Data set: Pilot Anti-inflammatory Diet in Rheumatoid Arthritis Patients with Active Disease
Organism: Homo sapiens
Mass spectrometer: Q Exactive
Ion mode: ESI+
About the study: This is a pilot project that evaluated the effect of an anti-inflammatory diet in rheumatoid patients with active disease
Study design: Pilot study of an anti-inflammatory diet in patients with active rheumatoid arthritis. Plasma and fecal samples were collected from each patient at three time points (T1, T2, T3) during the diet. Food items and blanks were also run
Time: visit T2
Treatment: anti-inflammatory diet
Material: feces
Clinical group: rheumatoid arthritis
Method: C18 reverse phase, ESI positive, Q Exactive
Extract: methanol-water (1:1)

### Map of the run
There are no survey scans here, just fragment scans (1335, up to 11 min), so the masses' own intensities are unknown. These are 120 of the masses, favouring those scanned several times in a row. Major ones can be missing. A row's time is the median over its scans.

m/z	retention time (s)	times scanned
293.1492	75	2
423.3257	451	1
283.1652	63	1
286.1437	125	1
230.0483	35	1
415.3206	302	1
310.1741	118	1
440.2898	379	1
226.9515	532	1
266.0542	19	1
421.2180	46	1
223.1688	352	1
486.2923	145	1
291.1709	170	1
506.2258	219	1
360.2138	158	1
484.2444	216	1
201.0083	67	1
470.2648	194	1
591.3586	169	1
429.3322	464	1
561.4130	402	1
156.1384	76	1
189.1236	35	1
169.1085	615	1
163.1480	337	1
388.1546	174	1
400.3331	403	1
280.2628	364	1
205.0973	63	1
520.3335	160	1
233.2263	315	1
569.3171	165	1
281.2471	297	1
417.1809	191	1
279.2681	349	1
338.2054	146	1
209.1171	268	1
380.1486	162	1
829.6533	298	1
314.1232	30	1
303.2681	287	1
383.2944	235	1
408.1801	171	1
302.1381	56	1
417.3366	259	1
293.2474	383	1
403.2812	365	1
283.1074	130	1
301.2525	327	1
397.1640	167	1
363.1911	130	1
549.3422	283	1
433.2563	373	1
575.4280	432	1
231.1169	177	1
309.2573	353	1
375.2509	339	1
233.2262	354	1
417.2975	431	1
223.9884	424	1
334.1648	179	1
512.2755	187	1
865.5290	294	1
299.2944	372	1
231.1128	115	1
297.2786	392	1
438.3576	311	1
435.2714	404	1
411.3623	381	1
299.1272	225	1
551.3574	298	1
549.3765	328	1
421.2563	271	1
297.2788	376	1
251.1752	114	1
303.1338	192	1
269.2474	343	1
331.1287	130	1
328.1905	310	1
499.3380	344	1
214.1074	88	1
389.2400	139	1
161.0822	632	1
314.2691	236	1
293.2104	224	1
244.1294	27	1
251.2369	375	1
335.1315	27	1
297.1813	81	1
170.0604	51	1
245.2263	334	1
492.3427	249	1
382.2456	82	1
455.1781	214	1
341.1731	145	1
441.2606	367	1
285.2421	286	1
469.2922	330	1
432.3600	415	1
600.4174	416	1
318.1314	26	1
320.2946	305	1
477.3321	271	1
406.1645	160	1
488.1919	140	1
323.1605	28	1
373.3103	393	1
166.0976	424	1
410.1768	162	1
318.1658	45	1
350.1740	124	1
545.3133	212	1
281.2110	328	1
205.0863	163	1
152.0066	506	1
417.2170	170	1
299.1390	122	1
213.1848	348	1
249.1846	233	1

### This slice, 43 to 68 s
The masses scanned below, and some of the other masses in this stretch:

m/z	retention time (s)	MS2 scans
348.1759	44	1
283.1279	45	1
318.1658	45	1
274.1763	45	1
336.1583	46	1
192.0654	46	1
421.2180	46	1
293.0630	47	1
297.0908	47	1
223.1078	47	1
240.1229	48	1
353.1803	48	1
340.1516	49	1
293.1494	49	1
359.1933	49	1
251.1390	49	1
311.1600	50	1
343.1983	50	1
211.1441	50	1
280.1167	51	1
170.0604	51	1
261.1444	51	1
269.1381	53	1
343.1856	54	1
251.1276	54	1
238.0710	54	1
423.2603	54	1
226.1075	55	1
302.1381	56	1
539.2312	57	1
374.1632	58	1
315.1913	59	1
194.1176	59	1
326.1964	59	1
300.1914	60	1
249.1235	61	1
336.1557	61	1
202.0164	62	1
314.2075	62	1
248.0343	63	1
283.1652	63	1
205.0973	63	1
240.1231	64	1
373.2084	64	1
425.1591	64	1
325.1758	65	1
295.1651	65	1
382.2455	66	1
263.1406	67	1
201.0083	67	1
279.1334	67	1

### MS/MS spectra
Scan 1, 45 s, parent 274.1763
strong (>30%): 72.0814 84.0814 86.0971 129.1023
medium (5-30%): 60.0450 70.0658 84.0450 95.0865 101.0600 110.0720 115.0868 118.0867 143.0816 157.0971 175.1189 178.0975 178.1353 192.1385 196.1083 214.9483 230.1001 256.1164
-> Ion formula probably C12H24N3O4+. Likely class: Carboxylic acids and derivatives.
Ranked candidates for C12H23N3O4 [M+H]+: Gly-Val-Val, CC(C)C(NC(=O)C(NC(=O)CN)C(C)C)C(=O)O (0.15) | CC(C)CC(NC(N)=O)C(=O)NC(C(=O)O)C(C)C (0.04) | not listed (0.81)
Annotated peaks: 60.0450 C2H6NO+ | 70.0658 C4H8N+ | 72.0814 C4H10N+ | 84.0450 C4H6NO+ | 84.0814 C5H10N+ | 86.0971 C5H12N+ | 95.0865 C7H11+ | 101.0600 C5H9O2+ | 110.0720 C5H8N3+ | 115.0868 C5H11N2O+ | 118.0867 C5H12NO2+ | 129.1023 C6H13N2O+ | 143.0816 C6H11N2O2+ | 157.0971 C7H13N2O2+ | 178.0975 C9H12N3O+ | 178.1353 C10H16N3+ | 196.1083 C9H14N3O2+

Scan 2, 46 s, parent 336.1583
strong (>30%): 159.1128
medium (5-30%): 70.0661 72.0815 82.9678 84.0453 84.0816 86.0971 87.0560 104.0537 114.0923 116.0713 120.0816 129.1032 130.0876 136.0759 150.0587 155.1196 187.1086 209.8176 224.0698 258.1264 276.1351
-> Tentatively Ser-Val-Met, CSCCC(NC(=O)C(NC(=O)C(N)CO)C(C)C)C(=O)O or a related isomer (C13H25N3O5S, [M+H]+).
Annotated peaks: 70.0661 C4H8N+ | 72.0815 C4H10N+ | 84.0453 C4H6NO+ | 84.0816 C5H10N+ | 86.0971 C5H12N+ | 87.0560 C3H7N2O+ | 104.0537 C4H10NS+ | 114.0923 C6H12NO+ | 116.0713 C5H10NO2+ | 120.0816 C8H10N+ | 129.1032 C6H13N2O+ | 136.0759 C8H10NO+ | 150.0587 C5H12NO2S+ | 159.1128 C7H15N2O2+ | 187.1086 C8H15N2O3+ | 224.0698 C6H14N3O4S+

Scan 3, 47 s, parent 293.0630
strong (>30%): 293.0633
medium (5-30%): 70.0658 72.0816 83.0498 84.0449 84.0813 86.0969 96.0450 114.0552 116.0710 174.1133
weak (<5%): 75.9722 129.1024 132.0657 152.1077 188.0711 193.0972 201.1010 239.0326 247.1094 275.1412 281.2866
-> Neutral losses: 3 H2O to 239.0326. Small ions: 132.0657 C5H10NO3+, 129.1024 C6H13N2O+, 116.0710 C5H10NO2+, 114.0552 C5H8NO2+, 86.0969 C5H12N+, 84.0813 C5H10N+, 84.0449 C4H6NO+, 83.0498 C5H7O+, 72.0816 C4H10N+, 70.0658 C4H8N+. Formula: undetermined. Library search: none.

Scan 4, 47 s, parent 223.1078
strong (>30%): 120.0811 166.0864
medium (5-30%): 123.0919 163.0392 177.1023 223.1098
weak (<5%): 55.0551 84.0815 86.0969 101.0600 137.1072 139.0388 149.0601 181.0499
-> Composition C11H15N2O3+; not identified further. Likely class: Carboxylic acids and derivatives.
Annotated peaks: 55.0551 C4H7+ | 84.0815 C5H10N+ | 86.0969 C5H12N+ | 120.0811 C8H10N+ | 123.0919 C7H11N2+ | 163.0392 C9H7O3+ (loss of C2H8N2) | 166.0864 C9H12NO2+ (loss of C2H3NO) | 177.1023 C10H13N2O+ (loss of CH2O2) | 223.1098 C11H15N2O3+ (precursor)

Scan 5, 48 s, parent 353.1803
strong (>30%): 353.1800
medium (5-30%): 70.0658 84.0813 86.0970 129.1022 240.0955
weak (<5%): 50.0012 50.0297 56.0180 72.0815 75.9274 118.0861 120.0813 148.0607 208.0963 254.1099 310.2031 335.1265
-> Small ions: 148.0607 C5H10NO4+, 129.1022 C6H13N2O+, 120.0813 C8H10N+, 118.0861 C5H12NO2+, 86.0970 C5H12N+, 84.0813 C5H10N+, 72.0815 C4H10N+, 70.0658 C4H8N+. Formula: undetermined. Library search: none.

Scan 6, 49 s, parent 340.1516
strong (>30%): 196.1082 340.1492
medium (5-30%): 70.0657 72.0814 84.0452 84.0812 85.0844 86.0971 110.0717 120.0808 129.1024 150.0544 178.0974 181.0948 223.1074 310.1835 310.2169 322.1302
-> Small ions: 129.1024 C6H13N2O+, 120.0808 C8H10N+, 110.0717 C5H8N3+, 86.0971 C5H12N+, 84.0812 C5H10N+, 84.0452 C4H6NO+, 72.0814 C4H10N+, 70.0657 C4H8N+. Formula candidates: C16H18N7O2+ 0.21. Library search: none.

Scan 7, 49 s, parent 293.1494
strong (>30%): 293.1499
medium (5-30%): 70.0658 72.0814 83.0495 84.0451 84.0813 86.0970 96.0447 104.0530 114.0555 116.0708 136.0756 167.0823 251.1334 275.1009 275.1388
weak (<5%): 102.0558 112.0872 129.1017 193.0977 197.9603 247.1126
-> Composition C15H21N2O4+; not identified further. Likely class: Carboxylic acids and derivatives.
Ranked candidates for C15H20N2O4 [M+H]+: O=C(O)C1CCCN1C(=O)CCCCn1ccccc1=O (0.16) | not listed (0.84)
Annotated peaks: 70.0658 C4H8N+ | 72.0814 C4H10N+ | 83.0495 C5H7O+ | 84.0451 C4H6NO+ | 84.0813 C5H10N+ | 86.0970 C5H12N+ | 96.0447 C5H6NO+ | 102.0558 C4H8NO2+ | 114.0555 C5H8NO2+ | 116.0708 C5H10NO2+ | 129.1017 C6H13N2O+ | 136.0756 C8H10NO+ | 167.0823 C8H11N2O2+ | 193.0977 C10H13N2O2+ | 275.1388 C15H19N2O3+ (loss of H2O) | 293.1499 C15H21N2O4+ (precursor)

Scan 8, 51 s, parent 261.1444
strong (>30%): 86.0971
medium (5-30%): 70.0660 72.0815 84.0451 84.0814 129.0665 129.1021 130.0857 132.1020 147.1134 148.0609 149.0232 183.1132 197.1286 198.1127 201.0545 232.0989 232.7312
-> Ion C11H21N2O5+, likely [M+H]+ of C11H20N2O5; structure open. Likely class: Carboxylic acids and derivatives.
Annotated peaks: 70.0660 C4H8N+ | 72.0815 C4H10N+ | 84.0451 C4H6NO+ | 84.0814 C5H10N+ | 86.0971 C5H12N+ | 129.0665 C5H9N2O2+ | 129.1021 C6H13N2O+ | 130.0857 C6H12NO2+ | 132.1020 C6H14NO2+ | 147.1134 C6H15N2O2+ | 148.0609 C5H10NO4+ | 183.1132 C9H15N2O2+ (loss of C2H6O3) | 197.1286 C10H17N2O2+ (loss of CH2O2 + H2O) | 198.1127 C10H16NO3+ (loss of CH5NO2)

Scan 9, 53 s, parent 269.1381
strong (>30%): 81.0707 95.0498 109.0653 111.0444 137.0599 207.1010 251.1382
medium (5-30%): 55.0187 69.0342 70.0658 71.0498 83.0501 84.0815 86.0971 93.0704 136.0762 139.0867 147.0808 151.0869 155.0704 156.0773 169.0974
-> Small ions: 156.0773 C6H10N3O2+, 155.0704 C8H11O3+, 151.0869 C8H11N2O+, 139.0867 C7H11N2O+, 136.0762 C8H10NO+, 111.0444 C6H7O2+, 109.0653 C7H9O+, 95.0498 C6H7O+, 93.0704 C7H9+, 86.0971 C5H12N+, 84.0815 C5H10N+, 81.0707 C6H9+, 71.0498 C4H7O+, 70.0658 C4H8N+, 69.0342 C4H5O+. Formula: undetermined. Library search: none.

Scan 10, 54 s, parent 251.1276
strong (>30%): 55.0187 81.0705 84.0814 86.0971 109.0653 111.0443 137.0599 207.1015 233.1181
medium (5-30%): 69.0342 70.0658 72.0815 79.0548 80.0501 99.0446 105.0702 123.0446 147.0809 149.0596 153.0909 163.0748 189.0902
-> Neutral losses: H2O to 233.1181, C6H10O4 to 105.0702. Small ions: 123.0446 C7H7O2+, 111.0443 C6H7O2+, 109.0653 C7H9O+, 105.0702 C8H9+, 99.0446 C5H7O2+, 86.0971 C5H12N+, 84.0814 C5H10N+, 81.0705 C6H9+, 80.0501 C5H6N+, 79.0548 C6H7+, 72.0815 C4H10N+, 70.0658 C4H8N+, 69.0342 C4H5O+. Formula: undetermined. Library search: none.

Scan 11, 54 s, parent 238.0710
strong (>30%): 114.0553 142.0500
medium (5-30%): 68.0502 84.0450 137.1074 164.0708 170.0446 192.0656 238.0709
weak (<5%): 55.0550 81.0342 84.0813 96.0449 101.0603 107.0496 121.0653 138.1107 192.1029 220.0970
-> [M+H]+ of C11H11NO5; best candidate, uncertain: O=C(CN1C(=O)CCC1C(=O)O)c1ccco1. Likely class: Carboxylic acids and derivatives.
Ranked candidates for C11H11NO5 [M+H]+: O=C(CN1C(=O)CCC1C(=O)O)c1ccco1 (0.68) | not listed (0.32)
Annotated peaks: 68.0502 C4H6N+ | 81.0342 C5H5O+ | 84.0450 C4H6NO+ | 96.0449 C5H6NO+ | 101.0603 C5H9O2+ | 114.0553 C5H8NO2+ | 142.0500 C6H8NO3+ (loss of C5H4O2) | 164.0708 C9H10NO2+ (loss of C2H2O3) | 170.0446 C7H8NO4+ (loss of C4H4O) | 192.0656 C10H10NO3+ (loss of CH2O2) | 238.0709 C11H12NO5+ (precursor)

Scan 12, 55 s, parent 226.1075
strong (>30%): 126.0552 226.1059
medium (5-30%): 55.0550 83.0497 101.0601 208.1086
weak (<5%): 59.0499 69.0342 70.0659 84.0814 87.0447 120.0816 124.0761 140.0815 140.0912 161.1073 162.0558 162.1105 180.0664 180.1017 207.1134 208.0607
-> Small ions: 161.1073 C10H13N2+, 126.0552 C6H8NO2+, 101.0601 C5H9O2+, 87.0447 C4H7O2+, 84.0814 C5H10N+, 83.0497 C5H7O+. Formula: undetermined. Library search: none.

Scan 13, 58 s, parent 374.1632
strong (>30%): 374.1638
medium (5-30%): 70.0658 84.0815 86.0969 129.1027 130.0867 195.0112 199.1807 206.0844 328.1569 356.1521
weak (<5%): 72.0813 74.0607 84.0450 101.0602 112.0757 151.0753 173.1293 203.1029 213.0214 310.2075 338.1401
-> Small ions: 173.1293 C8H17N2O2+, 130.0867 C6H12NO2+, 129.1027 C6H13N2O+, 112.0757 C6H10NO+, 101.0602 C5H9O2+, 86.0969 C5H12N+, 84.0815 C5H10N+, 84.0450 C4H6NO+, 74.0607 C3H8NO+, 72.0813 C4H10N+, 70.0658 C4H8N+. Formula: undetermined. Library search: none.

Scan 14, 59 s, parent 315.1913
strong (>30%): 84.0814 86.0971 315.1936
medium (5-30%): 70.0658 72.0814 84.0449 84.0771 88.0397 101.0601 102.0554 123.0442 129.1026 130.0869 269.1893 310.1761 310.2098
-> Ion formula probably C15H27N2O5+.
Annotated peaks: 70.0658 C4H8N+ | 72.0814 C4H10N+ | 84.0449 C4H6NO+ | 84.0814 C5H10N+ | 86.0971 C5H12N+ | 88.0397 C3H6NO2+ | 101.0601 C5H9O2+ | 102.0554 C4H8NO2+ | 123.0442 C7H7O2+ | 129.1026 C6H13N2O+ | 130.0869 C6H12NO2+ | 315.1936 C15H27N2O5+ (precursor)

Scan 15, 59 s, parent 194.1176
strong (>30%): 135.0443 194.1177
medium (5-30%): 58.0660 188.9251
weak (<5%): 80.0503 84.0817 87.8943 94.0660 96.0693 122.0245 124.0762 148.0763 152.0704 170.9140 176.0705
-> [M]+ of C11H16NO2; best candidate, uncertain: (4-carboxyphenyl)methyl-trimethylazanium, C[N+](C)(C)Cc1ccc(C(=O)O)cc1.
Ranked candidates for C11H16NO2 [M]+: (4-carboxyphenyl)methyl-trimethylazanium, C[N+](C)(C)Cc1ccc(C(=O)O)cc1 (0.54) | (3-carboxyphenyl)methyl-trimethylazanium, C[N+](C)(C)Cc1cccc(C(=O)O)c1 (0.06) | not listed (0.40)
Annotated peaks: 58.0660 C3H8N+ | 84.0817 C5H10N+ | 94.0660 C6H8N+ | 122.0245 C6H4NO2+ (loss of C5H12) | 124.0762 C7H10NO+ (loss of C4H6O) | 135.0443 C8H7O2+ (loss of C3H9N) | 148.0763 C9H10NO+ (loss of C2H6O) | 152.0704 C8H10NO2+ (loss of C3H6) | 194.1177 C11H16NO2+ (precursor)

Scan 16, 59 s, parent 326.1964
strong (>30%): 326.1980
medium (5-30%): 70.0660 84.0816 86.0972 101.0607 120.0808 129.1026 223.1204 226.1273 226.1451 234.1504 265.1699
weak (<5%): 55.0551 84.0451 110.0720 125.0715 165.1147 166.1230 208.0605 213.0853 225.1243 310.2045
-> Formula candidates: C17H28NO5+ 0.55. Under C17H28NO5+: assigned product ions: 234.1504 C14H20NO2+, 226.1451 C12H20NO3+, 166.1230 C10H16NO+, 120.0808 C8H10N+, 101.0607 C5H9O2+, 86.0972 C5H12N+, 84.0816 C5H10N+, 84.0451 C4H6NO+, 70.0660 C4H8N+, 55.0551 C4H7+. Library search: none.

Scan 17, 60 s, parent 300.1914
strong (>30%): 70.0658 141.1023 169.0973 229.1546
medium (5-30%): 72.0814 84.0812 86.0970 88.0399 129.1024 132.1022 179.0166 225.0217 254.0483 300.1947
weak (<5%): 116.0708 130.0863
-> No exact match. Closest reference: diprotin A, CCC(C)C(N)C(=O)N1CCCC1C(=O)NC(C(=O)O)C(C)CC ([M+H]+ 342.2387), shifted by -42.0470 (-C3H6). So [M+H]+ of C14H25N3O4. The formula is firmer than the structure.
Annotated peaks: 70.0658 C4H8N+ | 72.0814 C4H10N+ | 84.0812 C5H10N+ | 86.0970 C5H12N+ | 116.0708 C5H10NO2+ | 129.1024 C6H13N2O+ | 132.1022 C6H14NO2+ | 141.1023 C7H13N2O+ | 169.0973 C8H13N2O2+ | 229.1546 C11H21N2O3+ (loss of C3H5NO) | 300.1947 C14H26N3O4+ (precursor)

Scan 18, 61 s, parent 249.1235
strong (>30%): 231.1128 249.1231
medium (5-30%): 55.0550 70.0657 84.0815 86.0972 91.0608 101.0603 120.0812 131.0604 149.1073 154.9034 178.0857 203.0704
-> Ion formula probably C13H17N2O3+.
Annotated peaks: 55.0550 C4H7+ | 70.0657 C4H8N+ | 84.0815 C5H10N+ | 86.0972 C5H12N+ | 101.0603 C5H9O2+ | 120.0812 C8H10N+ | 131.0604 C8H7N2+ | 149.1073 C9H13N2+ | 178.0857 C10H12NO2+ (loss of C3H5NO) | 203.0704 C12H11O3+ (loss of CH6N2) | 231.1128 C13H15N2O2+ (loss of H2O) | 249.1231 C13H17N2O3+ (precursor)

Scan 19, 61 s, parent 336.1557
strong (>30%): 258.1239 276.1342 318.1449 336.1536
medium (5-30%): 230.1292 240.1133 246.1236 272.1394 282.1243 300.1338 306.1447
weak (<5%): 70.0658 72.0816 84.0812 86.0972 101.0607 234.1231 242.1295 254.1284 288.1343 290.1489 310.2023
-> Ion C16H22N3O5+, likely [M+H]+ of C16H21N3O5; structure open.
Annotated peaks: 84.0812 C5H10N+ | 230.1292 C13H16N3O+ | 240.1133 C14H14N3O+ | 246.1236 C13H16N3O2+ (loss of C3H6O3) | 258.1239 C14H16N3O2+ (loss of C2H6O3) | 272.1394 C15H18N3O2+ (loss of CH2O2 + H2O) | 276.1342 C14H18N3O3+ (loss of C2H4O2) | 282.1243 C16H16N3O2+ (loss of 3 H2O) | 300.1338 C16H18N3O3+ (loss of 2 H2O) | 306.1447 C15H20N3O4+ (loss of CH2O) | 318.1449 C16H20N3O4+ (loss of H2O) | 336.1536 C16H22N3O5+ (precursor)

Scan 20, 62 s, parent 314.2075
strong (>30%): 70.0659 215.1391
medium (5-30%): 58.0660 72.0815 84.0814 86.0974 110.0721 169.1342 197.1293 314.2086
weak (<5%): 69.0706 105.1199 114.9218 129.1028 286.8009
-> Ion C15H28N3O4+, likely [M+H]+ of C15H27N3O4; structure open.
Ranked candidates for C15H27N3O4 [M+H]+: Val-Pro-Val, CC(C)C(N)C(=O)N1CCCC1C(=O)NC(C(=O)O)C(C)C (0.22) | Pro-Val-Val, CC(C)C(NC(=O)C(NC(=O)C1CCCN1)C(C)C)C(=O)O (0.08) | Val-Val-Pro, CC(C)C(N)C(=O)NC(C(=O)N1CCCC1C(=O)O)C(C)C (0.06) | not listed (0.64)
Annotated peaks: 58.0660 C3H8N+ | 70.0659 C4H8N+ | 72.0815 C4H10N+ | 84.0814 C5H10N+ | 86.0974 C5H12N+ | 110.0721 C5H8N3+ | 129.1028 C6H13N2O+ | 169.1342 C9H17N2O+ | 197.1293 C10H17N2O2+ | 215.1391 C10H19N2O3+ (loss of C5H9NO) | 314.2086 C15H28N3O4+ (precursor)

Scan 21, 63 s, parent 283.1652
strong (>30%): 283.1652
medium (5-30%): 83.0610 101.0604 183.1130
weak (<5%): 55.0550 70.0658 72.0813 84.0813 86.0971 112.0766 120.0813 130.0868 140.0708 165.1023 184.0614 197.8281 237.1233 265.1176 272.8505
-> Ion formula probably C14H23N2O4+.
Ranked candidates for C14H23N2O4 [M]+: Cc1n(CCCCC(=O)O)cc[n+]1CCCCC(=O)O (in silico) (0.16) | not listed (0.84)
Annotated peaks: 55.0550 C4H7+ | 70.0658 C4H8N+ | 72.0813 C4H10N+ | 83.0610 C4H7N2+ | 84.0813 C5H10N+ | 86.0971 C5H12N+ | 101.0604 C5H9O2+ | 112.0766 C6H10NO+ | 120.0813 C8H10N+ | 130.0868 C6H12NO2+ | 140.0708 C7H10NO2+ | 165.1023 C9H13N2O+ | 183.1130 C9H15N2O2+ | 184.0614 C8H10NO4+ (loss of C6H13N) | 237.1233 C12H17N2O3+ (loss of C2H6O) | 283.1652 C14H23N2O4+ (precursor)

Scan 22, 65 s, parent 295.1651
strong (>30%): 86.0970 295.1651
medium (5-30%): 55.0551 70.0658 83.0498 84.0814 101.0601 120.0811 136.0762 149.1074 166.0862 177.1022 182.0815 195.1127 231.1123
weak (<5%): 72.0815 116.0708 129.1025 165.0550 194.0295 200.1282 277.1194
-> Formula C15H22N2O4, ion [M+H]+. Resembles Ile-Tyr (CCC(C)C(N)C(=O)NC(Cc1ccc(O)cc1)C(=O)O) but not peak for peak; possibly an isomer.
Annotated peaks: 70.0658 C4H8N+ | 84.0814 C5H10N+ | 86.0970 C5H12N+ | 120.0811 C8H10N+ | 129.1025 C6H13N2O+ | 136.0762 C8H10NO+ | 165.0550 C9H9O3+ | 182.0815 C9H12NO3+ | 295.1651 C15H23N2O4+ (precursor)

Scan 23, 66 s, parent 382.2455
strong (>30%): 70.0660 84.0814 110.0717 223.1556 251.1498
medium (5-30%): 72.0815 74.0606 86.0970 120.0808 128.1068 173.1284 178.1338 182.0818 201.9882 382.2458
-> Tentatively CCC(C)C(NC(=O)C(Cc1cnc[nH]1)NC(=O)C(N)CC(C)C)C(=O)O or a related isomer (C18H31N5O4, [M+H]+). Likely class: Polypeptides.
Annotated peaks: 70.0660 C4H8N+ | 72.0815 C4H10N+ | 74.0606 C3H8NO+ | 84.0814 C5H10N+ | 86.0970 C5H12N+ | 110.0717 C5H8N3+ | 120.0808 C8H10N+ | 128.1068 C7H14NO+ | 173.1284 C8H17N2O2+ | 178.1338 C10H16N3+ | 182.0818 C9H12NO3+ | 223.1556 C11H19N4O+ | 251.1498 C12H19N4O2+ | 382.2458 C18H32N5O4+ (precursor)

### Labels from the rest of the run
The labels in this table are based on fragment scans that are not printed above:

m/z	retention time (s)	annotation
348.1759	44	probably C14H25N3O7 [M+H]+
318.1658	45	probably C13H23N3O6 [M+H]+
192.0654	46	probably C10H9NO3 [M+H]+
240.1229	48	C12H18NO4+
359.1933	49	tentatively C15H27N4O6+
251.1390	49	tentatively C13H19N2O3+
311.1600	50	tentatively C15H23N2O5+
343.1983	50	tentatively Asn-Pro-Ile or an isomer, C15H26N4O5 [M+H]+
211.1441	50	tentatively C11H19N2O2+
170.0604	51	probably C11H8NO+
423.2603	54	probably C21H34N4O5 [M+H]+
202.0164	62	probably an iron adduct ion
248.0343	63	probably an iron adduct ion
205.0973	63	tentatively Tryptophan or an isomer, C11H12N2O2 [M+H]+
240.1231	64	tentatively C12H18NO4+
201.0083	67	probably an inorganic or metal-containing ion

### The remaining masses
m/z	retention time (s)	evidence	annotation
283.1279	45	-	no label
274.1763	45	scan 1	tentatively C12H24N3O4+
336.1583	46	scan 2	tentatively Ser-Val-Met or an isomer, C13H25N3O5S [M+H]+
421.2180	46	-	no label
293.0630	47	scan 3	no label
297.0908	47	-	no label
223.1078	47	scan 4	C11H15N2O3+
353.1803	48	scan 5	no label
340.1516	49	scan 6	no label
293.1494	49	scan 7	C15H21N2O4+
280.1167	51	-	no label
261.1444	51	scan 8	probably C11H20N2O5 [M+H]+
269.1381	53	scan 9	no label
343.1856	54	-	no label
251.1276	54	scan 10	no label
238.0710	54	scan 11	tentatively O=C(CN1C(=O)CCC1C(=O)O)c1ccco1, C11H11NO5 [M+H]+
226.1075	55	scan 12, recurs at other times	no label (perhaps background, or a peak's tail)
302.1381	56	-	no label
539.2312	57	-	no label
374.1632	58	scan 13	no label
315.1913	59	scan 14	tentatively C15H27N2O5+
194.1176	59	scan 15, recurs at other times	tentatively (4-carboxyphenyl)methyl-trimethylazanium, C11H16NO2 [M]+, usually a lab contaminant (perhaps background, or a peak's tail)
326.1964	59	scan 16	no label
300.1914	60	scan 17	probably C14H25N3O4 [M+H]+
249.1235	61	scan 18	tentatively C13H17N2O3+
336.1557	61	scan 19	probably C16H21N3O5 [M+H]+
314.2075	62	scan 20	probably C15H27N3O4 [M+H]+
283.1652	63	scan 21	tentatively C14H23N2O4+
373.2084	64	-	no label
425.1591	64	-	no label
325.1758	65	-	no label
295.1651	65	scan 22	tentatively Ile-Tyr or an isomer, C15H22N2O4 [M+H]+
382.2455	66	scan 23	tentatively CCC(C)C(NC(=O)C(Cc1cnc[nH]1)NC(=O)C(N)CC(C)C)C(=O)O or an isomer, C18H31N5O4 [M+H]+
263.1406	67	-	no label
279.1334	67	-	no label